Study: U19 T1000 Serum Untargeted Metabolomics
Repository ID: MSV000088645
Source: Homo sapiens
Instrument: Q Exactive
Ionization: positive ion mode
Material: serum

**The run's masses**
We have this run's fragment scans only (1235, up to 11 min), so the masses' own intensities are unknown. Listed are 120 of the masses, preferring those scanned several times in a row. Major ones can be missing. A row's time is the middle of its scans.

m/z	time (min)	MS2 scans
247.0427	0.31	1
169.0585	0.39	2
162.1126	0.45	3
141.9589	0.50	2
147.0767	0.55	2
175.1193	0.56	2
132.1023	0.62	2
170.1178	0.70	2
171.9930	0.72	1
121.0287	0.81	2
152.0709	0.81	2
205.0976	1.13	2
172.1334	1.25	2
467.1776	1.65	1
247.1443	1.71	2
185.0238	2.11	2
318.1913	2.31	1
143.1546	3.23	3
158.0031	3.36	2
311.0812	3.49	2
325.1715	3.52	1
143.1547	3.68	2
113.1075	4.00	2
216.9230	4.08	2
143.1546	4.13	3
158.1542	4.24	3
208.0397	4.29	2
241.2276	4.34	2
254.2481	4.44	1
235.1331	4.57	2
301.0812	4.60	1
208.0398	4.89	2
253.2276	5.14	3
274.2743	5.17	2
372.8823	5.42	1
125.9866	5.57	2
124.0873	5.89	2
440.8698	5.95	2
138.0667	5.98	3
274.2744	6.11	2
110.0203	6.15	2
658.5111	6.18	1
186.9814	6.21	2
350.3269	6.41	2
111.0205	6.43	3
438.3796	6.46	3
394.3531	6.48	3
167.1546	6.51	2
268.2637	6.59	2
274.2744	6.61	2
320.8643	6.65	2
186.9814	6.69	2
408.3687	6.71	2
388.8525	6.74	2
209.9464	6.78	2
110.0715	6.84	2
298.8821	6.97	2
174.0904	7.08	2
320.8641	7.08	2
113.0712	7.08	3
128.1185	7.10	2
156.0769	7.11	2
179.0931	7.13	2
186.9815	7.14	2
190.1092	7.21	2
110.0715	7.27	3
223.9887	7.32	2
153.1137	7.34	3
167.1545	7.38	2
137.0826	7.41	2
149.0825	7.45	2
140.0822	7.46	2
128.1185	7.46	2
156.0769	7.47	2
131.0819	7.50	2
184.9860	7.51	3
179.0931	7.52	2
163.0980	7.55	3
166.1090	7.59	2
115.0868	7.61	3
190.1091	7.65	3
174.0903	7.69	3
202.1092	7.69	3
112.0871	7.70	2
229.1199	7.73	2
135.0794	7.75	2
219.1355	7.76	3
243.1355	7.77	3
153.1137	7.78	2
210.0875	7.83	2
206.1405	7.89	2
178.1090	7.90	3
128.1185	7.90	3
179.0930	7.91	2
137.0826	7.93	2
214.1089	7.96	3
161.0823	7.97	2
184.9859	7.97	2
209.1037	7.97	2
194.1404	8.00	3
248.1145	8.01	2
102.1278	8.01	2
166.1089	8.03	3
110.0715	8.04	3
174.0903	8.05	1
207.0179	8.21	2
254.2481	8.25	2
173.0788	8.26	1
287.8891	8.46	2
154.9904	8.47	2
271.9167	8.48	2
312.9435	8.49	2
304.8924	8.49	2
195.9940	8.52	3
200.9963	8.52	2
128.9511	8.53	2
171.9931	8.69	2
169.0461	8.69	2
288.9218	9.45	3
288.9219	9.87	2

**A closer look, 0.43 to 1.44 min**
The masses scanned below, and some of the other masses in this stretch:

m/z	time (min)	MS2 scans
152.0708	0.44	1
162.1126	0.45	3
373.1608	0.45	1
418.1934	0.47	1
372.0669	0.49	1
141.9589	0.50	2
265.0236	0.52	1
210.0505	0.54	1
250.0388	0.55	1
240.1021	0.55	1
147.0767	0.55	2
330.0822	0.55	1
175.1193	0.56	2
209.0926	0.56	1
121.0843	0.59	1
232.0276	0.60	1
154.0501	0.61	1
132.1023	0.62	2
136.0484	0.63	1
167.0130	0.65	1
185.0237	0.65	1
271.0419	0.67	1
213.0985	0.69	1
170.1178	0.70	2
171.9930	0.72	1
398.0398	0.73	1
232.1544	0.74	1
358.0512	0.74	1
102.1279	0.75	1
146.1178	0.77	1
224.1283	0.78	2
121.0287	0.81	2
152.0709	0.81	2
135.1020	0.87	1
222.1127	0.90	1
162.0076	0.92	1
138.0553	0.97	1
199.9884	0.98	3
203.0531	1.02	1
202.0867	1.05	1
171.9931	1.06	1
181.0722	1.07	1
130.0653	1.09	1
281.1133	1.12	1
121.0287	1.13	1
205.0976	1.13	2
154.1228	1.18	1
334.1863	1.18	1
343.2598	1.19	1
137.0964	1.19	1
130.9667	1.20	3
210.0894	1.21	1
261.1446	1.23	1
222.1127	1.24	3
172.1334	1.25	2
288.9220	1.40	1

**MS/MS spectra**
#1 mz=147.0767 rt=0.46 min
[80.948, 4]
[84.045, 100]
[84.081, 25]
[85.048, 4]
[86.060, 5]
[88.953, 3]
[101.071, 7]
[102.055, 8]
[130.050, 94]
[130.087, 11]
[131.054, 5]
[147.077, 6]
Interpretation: Neutral formula C5H10N2O3 ([M+H]+); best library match Glutamine, SMILES N=C(O)CCC(N)C(=O)O. (Organic acids and derivatives / Carboxylic acids and derivatives).
Peak formulas, by exact mass: m/z 147.077 precursor; m/z 130.050 C5H8NO3+ loss of NH3; m/z 102.055 C4H8NO2+ loss of CH3NO; m/z 101.071 C4H9N2O+ loss of CH2O2; m/z 84.045 C4H6NO+ loss of CH5NO2

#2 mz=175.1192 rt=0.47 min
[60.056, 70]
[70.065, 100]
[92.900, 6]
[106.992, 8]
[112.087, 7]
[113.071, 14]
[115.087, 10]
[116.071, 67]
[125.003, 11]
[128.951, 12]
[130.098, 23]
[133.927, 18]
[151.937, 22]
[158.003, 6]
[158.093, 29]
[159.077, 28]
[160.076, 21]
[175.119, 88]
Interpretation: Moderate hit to Arginine, N=C(N)NCCCC(N)C(=O)O; C6H14N4O2 as [M+H]+. The formula is firmer than the structure. Class: Carboxylic acids and derivatives.
Peak formulas, by exact mass: m/z 175.119 precursor; m/z 158.093 C6H12N3O2+ loss of NH3; m/z 130.098 C5H12N3O+ loss of CH3NO; m/z 116.071 C5H10NO2+ loss of CH5N3; m/z 115.087 C5H11N2O+ loss of CH4N2O; m/z 113.071 C5H9N2O+ loss of CH6N2O; m/z 112.087 C5H10N3+ loss of CH5NO2; m/z 70.065 C4H8N+

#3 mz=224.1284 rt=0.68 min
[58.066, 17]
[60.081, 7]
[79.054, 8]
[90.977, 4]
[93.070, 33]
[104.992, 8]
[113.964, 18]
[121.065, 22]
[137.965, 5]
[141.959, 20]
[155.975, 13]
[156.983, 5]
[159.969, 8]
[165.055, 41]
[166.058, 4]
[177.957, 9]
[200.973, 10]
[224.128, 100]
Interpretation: Ion formula C12H18NO3+; adduct and structure open. Estimated probability 1.00.
Peak formulas, by exact mass: m/z 224.128 precursor; m/z 165.055 C9H9O3+ loss of C3H9N; m/z 121.065 C8H9O+; m/z 93.070 C7H9+; m/z 79.054 C6H7+; m/z 60.081 C3H10N+; m/z 58.066 C3H8N+

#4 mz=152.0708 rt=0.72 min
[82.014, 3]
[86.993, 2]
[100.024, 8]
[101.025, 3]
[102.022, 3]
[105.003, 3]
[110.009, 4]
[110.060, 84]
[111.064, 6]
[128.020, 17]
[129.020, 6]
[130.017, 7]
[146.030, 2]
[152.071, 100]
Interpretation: C8H9NO2, seen as [M+H]+; assigned to Acetaminophen, CC(=O)Nc1ccc(O)cc1. Estimated probability 0.95. Likely class: Phenols.
Possible structures for C8H9NO2 [M+H]+ (probability): Acetaminophen, CC(=O)Nc1ccc(O)cc1 (0.95); not listed (0.05)
Peak formulas, by exact mass: m/z 152.071 precursor; m/z 110.060 C6H8NO+ loss of C2H2O

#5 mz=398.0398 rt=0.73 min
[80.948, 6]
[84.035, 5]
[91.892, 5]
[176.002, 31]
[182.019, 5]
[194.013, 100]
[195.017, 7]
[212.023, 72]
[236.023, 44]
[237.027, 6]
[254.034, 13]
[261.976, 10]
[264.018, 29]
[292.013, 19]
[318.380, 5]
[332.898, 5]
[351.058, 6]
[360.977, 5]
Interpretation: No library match. No confident formula.

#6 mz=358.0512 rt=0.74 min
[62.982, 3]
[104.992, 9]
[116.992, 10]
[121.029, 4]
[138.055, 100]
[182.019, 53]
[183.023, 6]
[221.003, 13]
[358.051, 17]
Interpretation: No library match. Formula candidates: C14H17NO6PS+ 0.52. The first would be C14H16NO6PS as [M+H]+. Assuming C14H17NO6PS+: assigned ions: 221.003 C7H10O4PS+, 138.055 C7H8NO2+, 121.029 C7H5O2+. Mass differences fit C6H8O6 to 182.019.

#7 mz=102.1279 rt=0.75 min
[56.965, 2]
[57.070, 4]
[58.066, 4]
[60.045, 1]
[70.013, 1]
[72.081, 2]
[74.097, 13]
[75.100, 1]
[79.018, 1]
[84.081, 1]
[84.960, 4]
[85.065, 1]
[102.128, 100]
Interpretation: Likely formula C6H15N ([M+H]+, ion C6H16N+). Estimated probability 0.81. Likely class: Organonitrogen compounds.
Possible structures for C6H15N [M+H]+ (probability): Triethylamine, CCN(CC)CC (0.59); not listed (0.41)
Peak formulas, by exact mass: m/z 102.128 precursor; m/z 74.097 C4H12N+ loss of C2H4; m/z 72.081 C4H10N+ loss of C2H6; m/z 58.066 C3H8N+ loss of C3H8; m/z 57.070 C4H9+ loss of C2H7N

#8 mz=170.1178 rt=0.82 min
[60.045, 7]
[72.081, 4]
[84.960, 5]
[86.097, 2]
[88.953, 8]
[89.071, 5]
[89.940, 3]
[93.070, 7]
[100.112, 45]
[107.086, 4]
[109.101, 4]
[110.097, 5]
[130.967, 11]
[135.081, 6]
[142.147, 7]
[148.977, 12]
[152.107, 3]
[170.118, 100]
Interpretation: Tentative composition C9H16NO2+. Estimated probability 0.88.
Peak formulas, by exact mass: m/z 170.118 precursor; m/z 152.107 C9H14NO+ loss of H2O; m/z 135.081 C9H11O+ loss of H2O + NH3; m/z 110.097 C7H12N+ loss of C2H4O2; m/z 109.101 C8H13+ loss of CH3NO2; m/z 107.086 C8H11+ loss of CH5NO2; m/z 100.112 C6H14N+ loss of C3H2O2; m/z 93.070 C7H9+ loss of C2H7NO2; m/z 86.097 C5H12N+ loss of C4H4O2; m/z 72.081 C4H10N+ loss of C5H6O2; m/z 60.045 C2H6NO+

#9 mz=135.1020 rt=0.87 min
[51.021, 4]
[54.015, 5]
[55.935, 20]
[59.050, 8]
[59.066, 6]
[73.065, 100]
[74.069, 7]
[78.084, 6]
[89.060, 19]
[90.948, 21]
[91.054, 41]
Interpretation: [M+H]+ of C6H14O3, probably 2-(2-Ethoxyethoxy)ethanol, CCOCCOCCO. Estimated probability 0.81. Likely class: Organooxygen compounds.
Possible structures for C6H14O3 [M+H]+ (probability): 2-(2-Ethoxyethoxy)ethanol, CCOCCOCCO (0.81); not listed (0.19)
Peak formulas, by exact mass: m/z 89.060 C4H9O2+ loss of C2H6O; m/z 73.065 C4H9O+ loss of C2H6O2; m/z 59.050 C3H7O+ loss of C3H8O2

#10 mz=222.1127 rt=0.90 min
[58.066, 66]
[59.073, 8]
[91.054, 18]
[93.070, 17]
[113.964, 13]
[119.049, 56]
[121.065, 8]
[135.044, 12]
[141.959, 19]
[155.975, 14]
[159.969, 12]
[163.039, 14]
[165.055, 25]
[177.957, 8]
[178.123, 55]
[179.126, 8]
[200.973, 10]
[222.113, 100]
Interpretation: Ion formula C12H16NO3+; adduct and structure open. Estimated probability 1.00.
Peak formulas, by exact mass: m/z 222.113 precursor; m/z 178.123 C11H16NO+ loss of CO2; m/z 165.055 C9H9O3+ loss of C3H7N; m/z 163.039 C9H7O3+ loss of C3H9N; m/z 135.044 C8H7O2+ loss of C4H9NO; m/z 121.065 C8H9O+; m/z 119.049 C8H7O+; m/z 93.070 C7H9+; m/z 91.054 C7H7+; m/z 58.066 C3H8N+

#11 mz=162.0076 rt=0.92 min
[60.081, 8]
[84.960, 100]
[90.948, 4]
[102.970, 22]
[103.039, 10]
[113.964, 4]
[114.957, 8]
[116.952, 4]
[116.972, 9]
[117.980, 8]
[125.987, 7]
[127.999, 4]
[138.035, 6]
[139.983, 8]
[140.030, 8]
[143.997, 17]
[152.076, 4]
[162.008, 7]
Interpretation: Likely inorganic or metal-containing ion. Estimated probability 0.80.

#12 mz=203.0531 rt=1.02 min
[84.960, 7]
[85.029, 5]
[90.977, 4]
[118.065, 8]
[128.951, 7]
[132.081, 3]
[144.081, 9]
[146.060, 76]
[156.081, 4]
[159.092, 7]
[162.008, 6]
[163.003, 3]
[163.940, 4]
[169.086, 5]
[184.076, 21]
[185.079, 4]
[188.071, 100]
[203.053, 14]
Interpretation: Likely calcium adduct ion: CaC6H15N2OS+. Estimated probability 0.60.

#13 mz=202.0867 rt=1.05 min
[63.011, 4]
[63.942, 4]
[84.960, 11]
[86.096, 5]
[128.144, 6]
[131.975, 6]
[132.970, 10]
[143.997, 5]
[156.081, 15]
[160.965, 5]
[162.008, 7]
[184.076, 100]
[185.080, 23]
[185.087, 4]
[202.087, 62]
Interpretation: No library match. Formula candidates: C12H12NO2+ 0.93. The first would be C12H11NO2 as [M+H]+. Assuming C12H12NO2+: assigned ions: 184.076 C12H10NO+, 156.081 C11H10N+. Mass differences fit H2O to 184.076, CH2O2 to 156.081.

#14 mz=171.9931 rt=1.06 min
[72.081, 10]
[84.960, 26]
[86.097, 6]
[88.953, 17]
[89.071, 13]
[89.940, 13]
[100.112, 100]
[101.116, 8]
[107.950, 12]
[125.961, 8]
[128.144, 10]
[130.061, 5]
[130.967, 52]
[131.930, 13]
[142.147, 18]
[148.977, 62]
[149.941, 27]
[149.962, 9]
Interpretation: Likely inorganic or metal-containing ion. Estimated probability 0.80.

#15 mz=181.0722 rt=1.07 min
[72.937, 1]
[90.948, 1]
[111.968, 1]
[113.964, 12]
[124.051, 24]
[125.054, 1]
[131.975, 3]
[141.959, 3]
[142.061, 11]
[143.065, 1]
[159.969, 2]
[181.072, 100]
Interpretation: [M+H]+ of C7H8N4O2, probably Theophylline, Cn1c(=O)c2[nH]cnc2n(C)c1=O. Estimated probability 0.85. Likely class: Imidazopyrimidines.
Possible structures for C7H8N4O2 [M+H]+ (probability): Theophylline, Cn1c(=O)c2[nH]cnc2n(C)c1=O (0.85); Paraxanthine, Cn1c(O)nc2ncn(C)c2c1=O (0.07); not listed (0.08)
Peak formulas, by exact mass: m/z 181.072 precursor; m/z 142.061 C5H8N3O2+ loss of C2HN; m/z 124.051 C5H6N3O+ loss of C2H3NO

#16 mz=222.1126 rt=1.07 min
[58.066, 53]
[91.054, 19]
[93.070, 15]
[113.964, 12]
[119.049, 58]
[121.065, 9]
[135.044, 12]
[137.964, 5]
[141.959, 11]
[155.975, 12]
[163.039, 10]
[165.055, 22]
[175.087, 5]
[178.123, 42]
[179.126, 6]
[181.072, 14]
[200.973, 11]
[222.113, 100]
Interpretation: Ion formula C12H16NO3+; adduct and structure open. Estimated probability 1.00.
Peak formulas, by exact mass: m/z 222.113 precursor; m/z 178.123 C11H16NO+ loss of CO2; m/z 165.055 C9H9O3+ loss of C3H7N; m/z 163.039 C9H7O3+ loss of C3H9N; m/z 135.044 C8H7O2+ loss of C4H9NO; m/z 121.065 C8H9O+; m/z 119.049 C8H7O+; m/z 93.070 C7H9+; m/z 91.054 C7H7+; m/z 58.066 C3H8N+

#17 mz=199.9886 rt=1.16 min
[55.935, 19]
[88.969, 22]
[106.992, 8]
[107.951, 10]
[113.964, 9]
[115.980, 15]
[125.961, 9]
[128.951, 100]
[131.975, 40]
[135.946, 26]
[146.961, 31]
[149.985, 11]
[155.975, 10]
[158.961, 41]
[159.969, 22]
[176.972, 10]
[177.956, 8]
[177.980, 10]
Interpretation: Likely inorganic or metal-containing ion. Estimated probability 0.80.

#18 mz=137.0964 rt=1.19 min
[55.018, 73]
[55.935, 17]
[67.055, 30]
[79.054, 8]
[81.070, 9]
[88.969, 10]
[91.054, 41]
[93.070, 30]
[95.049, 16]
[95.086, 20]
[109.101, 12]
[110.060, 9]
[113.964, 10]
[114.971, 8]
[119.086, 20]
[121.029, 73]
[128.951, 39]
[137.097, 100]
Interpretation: Ion formula C9H13O+; adduct and structure open. May be an in-source fragment. Estimated probability 0.99.
Peak formulas, by exact mass: m/z 137.097 precursor; m/z 119.086 C9H11+ loss of H2O; m/z 109.101 C8H13+ loss of CO; m/z 95.086 C7H11+ loss of C2H2O; m/z 95.049 C6H7O+ loss of C3H6; m/z 93.070 C7H9+ loss of C2H4O; m/z 91.054 C7H7+ loss of C2H6O; m/z 81.070 C6H9+ loss of C3H4O; m/z 79.054 C6H7+ loss of C3H6O; m/z 67.055 C5H7+ loss of C4H6O; m/z 55.018 C3H3O+ loss of C6H10

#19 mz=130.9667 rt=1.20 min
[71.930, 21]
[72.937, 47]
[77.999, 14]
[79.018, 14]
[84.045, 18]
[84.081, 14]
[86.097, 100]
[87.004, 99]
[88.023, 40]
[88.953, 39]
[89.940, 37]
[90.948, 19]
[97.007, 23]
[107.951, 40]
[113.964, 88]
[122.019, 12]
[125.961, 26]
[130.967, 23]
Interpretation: Likely iron adduct ion: FeC2H5NO2+. This scan alone may not settle the call. Estimated probability 0.95.

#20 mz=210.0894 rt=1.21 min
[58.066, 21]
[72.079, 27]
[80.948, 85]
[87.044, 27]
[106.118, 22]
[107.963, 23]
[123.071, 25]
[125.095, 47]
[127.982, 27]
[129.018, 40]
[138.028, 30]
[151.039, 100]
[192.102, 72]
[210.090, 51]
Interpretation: Ion formula C9H17KNO2+; adduct and structure open. This ion alone may not settle the call.

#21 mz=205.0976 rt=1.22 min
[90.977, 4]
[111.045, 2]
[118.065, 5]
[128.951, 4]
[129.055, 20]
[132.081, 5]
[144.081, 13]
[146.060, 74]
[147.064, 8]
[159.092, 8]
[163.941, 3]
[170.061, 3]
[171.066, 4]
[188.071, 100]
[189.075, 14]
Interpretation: Neutral formula C11H12N2O2 ([M+H]+); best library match Tryptophan, SMILES NC(Cc1c[nH]c2ccccc12)C(=O)O. Alternative with the same formula: O=C(O)CNCc1c[nH]c2ccccc12. Class: Indoles and derivatives.
Peak formulas, by exact mass: m/z 188.071 C11H10NO2+ loss of NH3; m/z 170.061 C11H8NO+ loss of H2O + NH3; m/z 159.092 C10H11N2+ loss of CH2O2; m/z 146.060 C9H8NO+ loss of C2H5NO; m/z 144.081 C10H10N+ loss of CH3NO2; m/z 132.081 C9H10N+ loss of C2H3NO2; m/z 118.065 C8H8N+ loss of C3H5NO2

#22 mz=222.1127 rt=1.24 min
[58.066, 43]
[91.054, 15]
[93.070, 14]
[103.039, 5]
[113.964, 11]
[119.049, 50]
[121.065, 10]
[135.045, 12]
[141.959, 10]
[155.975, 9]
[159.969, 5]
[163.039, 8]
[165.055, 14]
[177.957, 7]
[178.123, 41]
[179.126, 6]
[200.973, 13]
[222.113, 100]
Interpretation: Ion formula C12H16NO3+; adduct and structure open. Estimated probability 1.00.
Peak formulas, by exact mass: m/z 222.113 precursor; m/z 178.123 C11H16NO+ loss of CO2; m/z 165.055 C9H9O3+ loss of C3H7N; m/z 163.039 C9H7O3+ loss of C3H9N; m/z 135.045 C8H7O2+ loss of C4H9NO; m/z 121.065 C8H9O+; m/z 119.049 C8H7O+; m/z 103.039 C4H7O3+; m/z 93.070 C7H9+; m/z 91.054 C7H7+; m/z 58.066 C3H8N+

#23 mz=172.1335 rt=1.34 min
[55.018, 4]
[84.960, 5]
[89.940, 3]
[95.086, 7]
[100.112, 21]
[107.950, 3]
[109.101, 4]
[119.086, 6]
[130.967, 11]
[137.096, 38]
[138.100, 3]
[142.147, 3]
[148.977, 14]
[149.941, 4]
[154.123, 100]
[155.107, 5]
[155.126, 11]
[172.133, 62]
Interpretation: [M+H]+ of C9H17NO2. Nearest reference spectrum gabapentin, C(=O)(O)CC1(CN)CCCCC1; the fit is partial, so an isomer is as likely. Compound class: Carboxylic acids and derivatives.
Peak formulas, by exact mass: m/z 172.133 precursor; m/z 155.107 C9H15O2+ loss of NH3; m/z 154.123 C9H16NO+ loss of H2O; m/z 137.096 C9H13O+ loss of H2O + NH3; m/z 119.086 C9H11+ loss of 2 H2O + NH3; m/z 109.101 C8H13+ loss of CH5NO2; m/z 95.086 C7H11+ loss of C2H7NO2; m/z 55.018 C3H3O+

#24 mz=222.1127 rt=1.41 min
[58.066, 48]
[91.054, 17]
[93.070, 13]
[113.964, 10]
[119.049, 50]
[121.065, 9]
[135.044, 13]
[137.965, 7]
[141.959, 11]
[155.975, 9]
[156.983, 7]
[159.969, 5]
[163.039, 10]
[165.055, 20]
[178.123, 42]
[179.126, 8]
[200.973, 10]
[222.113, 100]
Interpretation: Ion formula C12H16NO3+; adduct and structure open. Estimated probability 1.00.
Peak formulas, by exact mass: m/z 222.113 precursor; m/z 178.123 C11H16NO+ loss of CO2; m/z 165.055 C9H9O3+ loss of C3H7N; m/z 163.039 C9H7O3+ loss of C3H9N; m/z 135.044 C8H7O2+ loss of C4H9NO; m/z 121.065 C8H9O+; m/z 119.049 C8H7O+; m/z 93.070 C7H9+; m/z 91.054 C7H7+; m/z 58.066 C3H8N+

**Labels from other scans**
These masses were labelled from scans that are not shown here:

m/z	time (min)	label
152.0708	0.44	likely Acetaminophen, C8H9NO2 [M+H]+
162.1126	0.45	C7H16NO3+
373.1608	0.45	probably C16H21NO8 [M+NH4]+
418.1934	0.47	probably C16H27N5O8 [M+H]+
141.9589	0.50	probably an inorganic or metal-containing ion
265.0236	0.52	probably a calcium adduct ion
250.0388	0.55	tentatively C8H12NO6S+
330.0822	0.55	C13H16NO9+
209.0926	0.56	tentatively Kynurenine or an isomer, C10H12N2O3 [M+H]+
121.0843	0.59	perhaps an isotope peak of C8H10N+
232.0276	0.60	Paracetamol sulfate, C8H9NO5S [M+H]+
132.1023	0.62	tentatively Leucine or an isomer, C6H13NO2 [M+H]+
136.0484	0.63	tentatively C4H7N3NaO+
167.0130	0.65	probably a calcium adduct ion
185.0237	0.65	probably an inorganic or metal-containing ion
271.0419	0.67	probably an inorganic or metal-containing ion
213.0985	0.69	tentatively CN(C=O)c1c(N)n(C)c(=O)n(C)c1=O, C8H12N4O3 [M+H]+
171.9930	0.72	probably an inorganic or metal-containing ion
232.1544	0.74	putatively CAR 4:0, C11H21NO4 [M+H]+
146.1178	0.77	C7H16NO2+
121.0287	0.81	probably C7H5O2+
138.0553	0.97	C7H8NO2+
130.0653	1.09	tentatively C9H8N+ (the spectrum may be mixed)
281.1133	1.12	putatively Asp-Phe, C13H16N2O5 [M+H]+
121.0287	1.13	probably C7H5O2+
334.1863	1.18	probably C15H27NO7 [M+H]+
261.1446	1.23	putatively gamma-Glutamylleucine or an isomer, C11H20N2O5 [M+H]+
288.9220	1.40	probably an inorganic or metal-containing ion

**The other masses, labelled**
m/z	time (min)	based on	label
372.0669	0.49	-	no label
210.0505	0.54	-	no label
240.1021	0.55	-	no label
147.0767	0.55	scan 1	putatively Glutamine, C5H10N2O3 [M+H]+
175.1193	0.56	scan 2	tentatively Arginine or an isomer, C6H14N4O2 [M+H]+
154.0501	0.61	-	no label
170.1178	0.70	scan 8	tentatively C9H16NO2+
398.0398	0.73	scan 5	no label
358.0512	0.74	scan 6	no label
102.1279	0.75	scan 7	probably C6H15N [M+H]+
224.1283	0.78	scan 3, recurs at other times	C12H18NO3+ (perhaps background, or a peak's tail)
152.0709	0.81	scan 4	Acetaminophen, C8H9NO2 [M+H]+
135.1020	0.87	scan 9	likely 2-(2-Ethoxyethoxy)ethanol, C6H14O3 [M+H]+, usually a lab contaminant
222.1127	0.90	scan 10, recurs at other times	C12H16NO3+ (perhaps background, or a peak's tail)
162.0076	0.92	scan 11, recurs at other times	probably an inorganic or metal-containing ion (perhaps background, or a peak's tail)
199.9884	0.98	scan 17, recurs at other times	probably an inorganic or metal-containing ion (perhaps background, or a peak's tail)
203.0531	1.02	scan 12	probably a calcium adduct ion
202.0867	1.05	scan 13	no label
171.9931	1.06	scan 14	probably an inorganic or metal-containing ion
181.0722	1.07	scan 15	likely Theophylline, C7H8N4O2 [M+H]+
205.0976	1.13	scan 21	putatively Tryptophan or an isomer, C11H12N2O2 [M+H]+
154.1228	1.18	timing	probably [M+H-H2O]+ of the molecule that gives 172.1334 (tentatively gabapentin or an isomer)
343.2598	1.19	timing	probably [2M+H]+ of the molecule that gives 172.1334 (tentatively gabapentin or an isomer)
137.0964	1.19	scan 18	C9H13O+
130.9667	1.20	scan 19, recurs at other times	probably an iron adduct ion (perhaps background, or a peak's tail)
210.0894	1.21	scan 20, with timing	probably [M+K]+ of the molecule that gives 172.1334 (tentatively gabapentin or an isomer)
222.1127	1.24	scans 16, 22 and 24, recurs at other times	C12H16NO3+ (perhaps background, or a peak's tail)
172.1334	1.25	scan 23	tentatively gabapentin or an isomer, C9H17NO2 [M+H]+

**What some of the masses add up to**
- At 1.25 min, 4 masses probably come from one molecule, tentatively gabapentin or an isomer (C9H17NO2): 172.1334 [M+H]+, 210.0894 [M+K]+, 154.1228 [M+H-H2O]+ and 343.2598 [2M+H]+.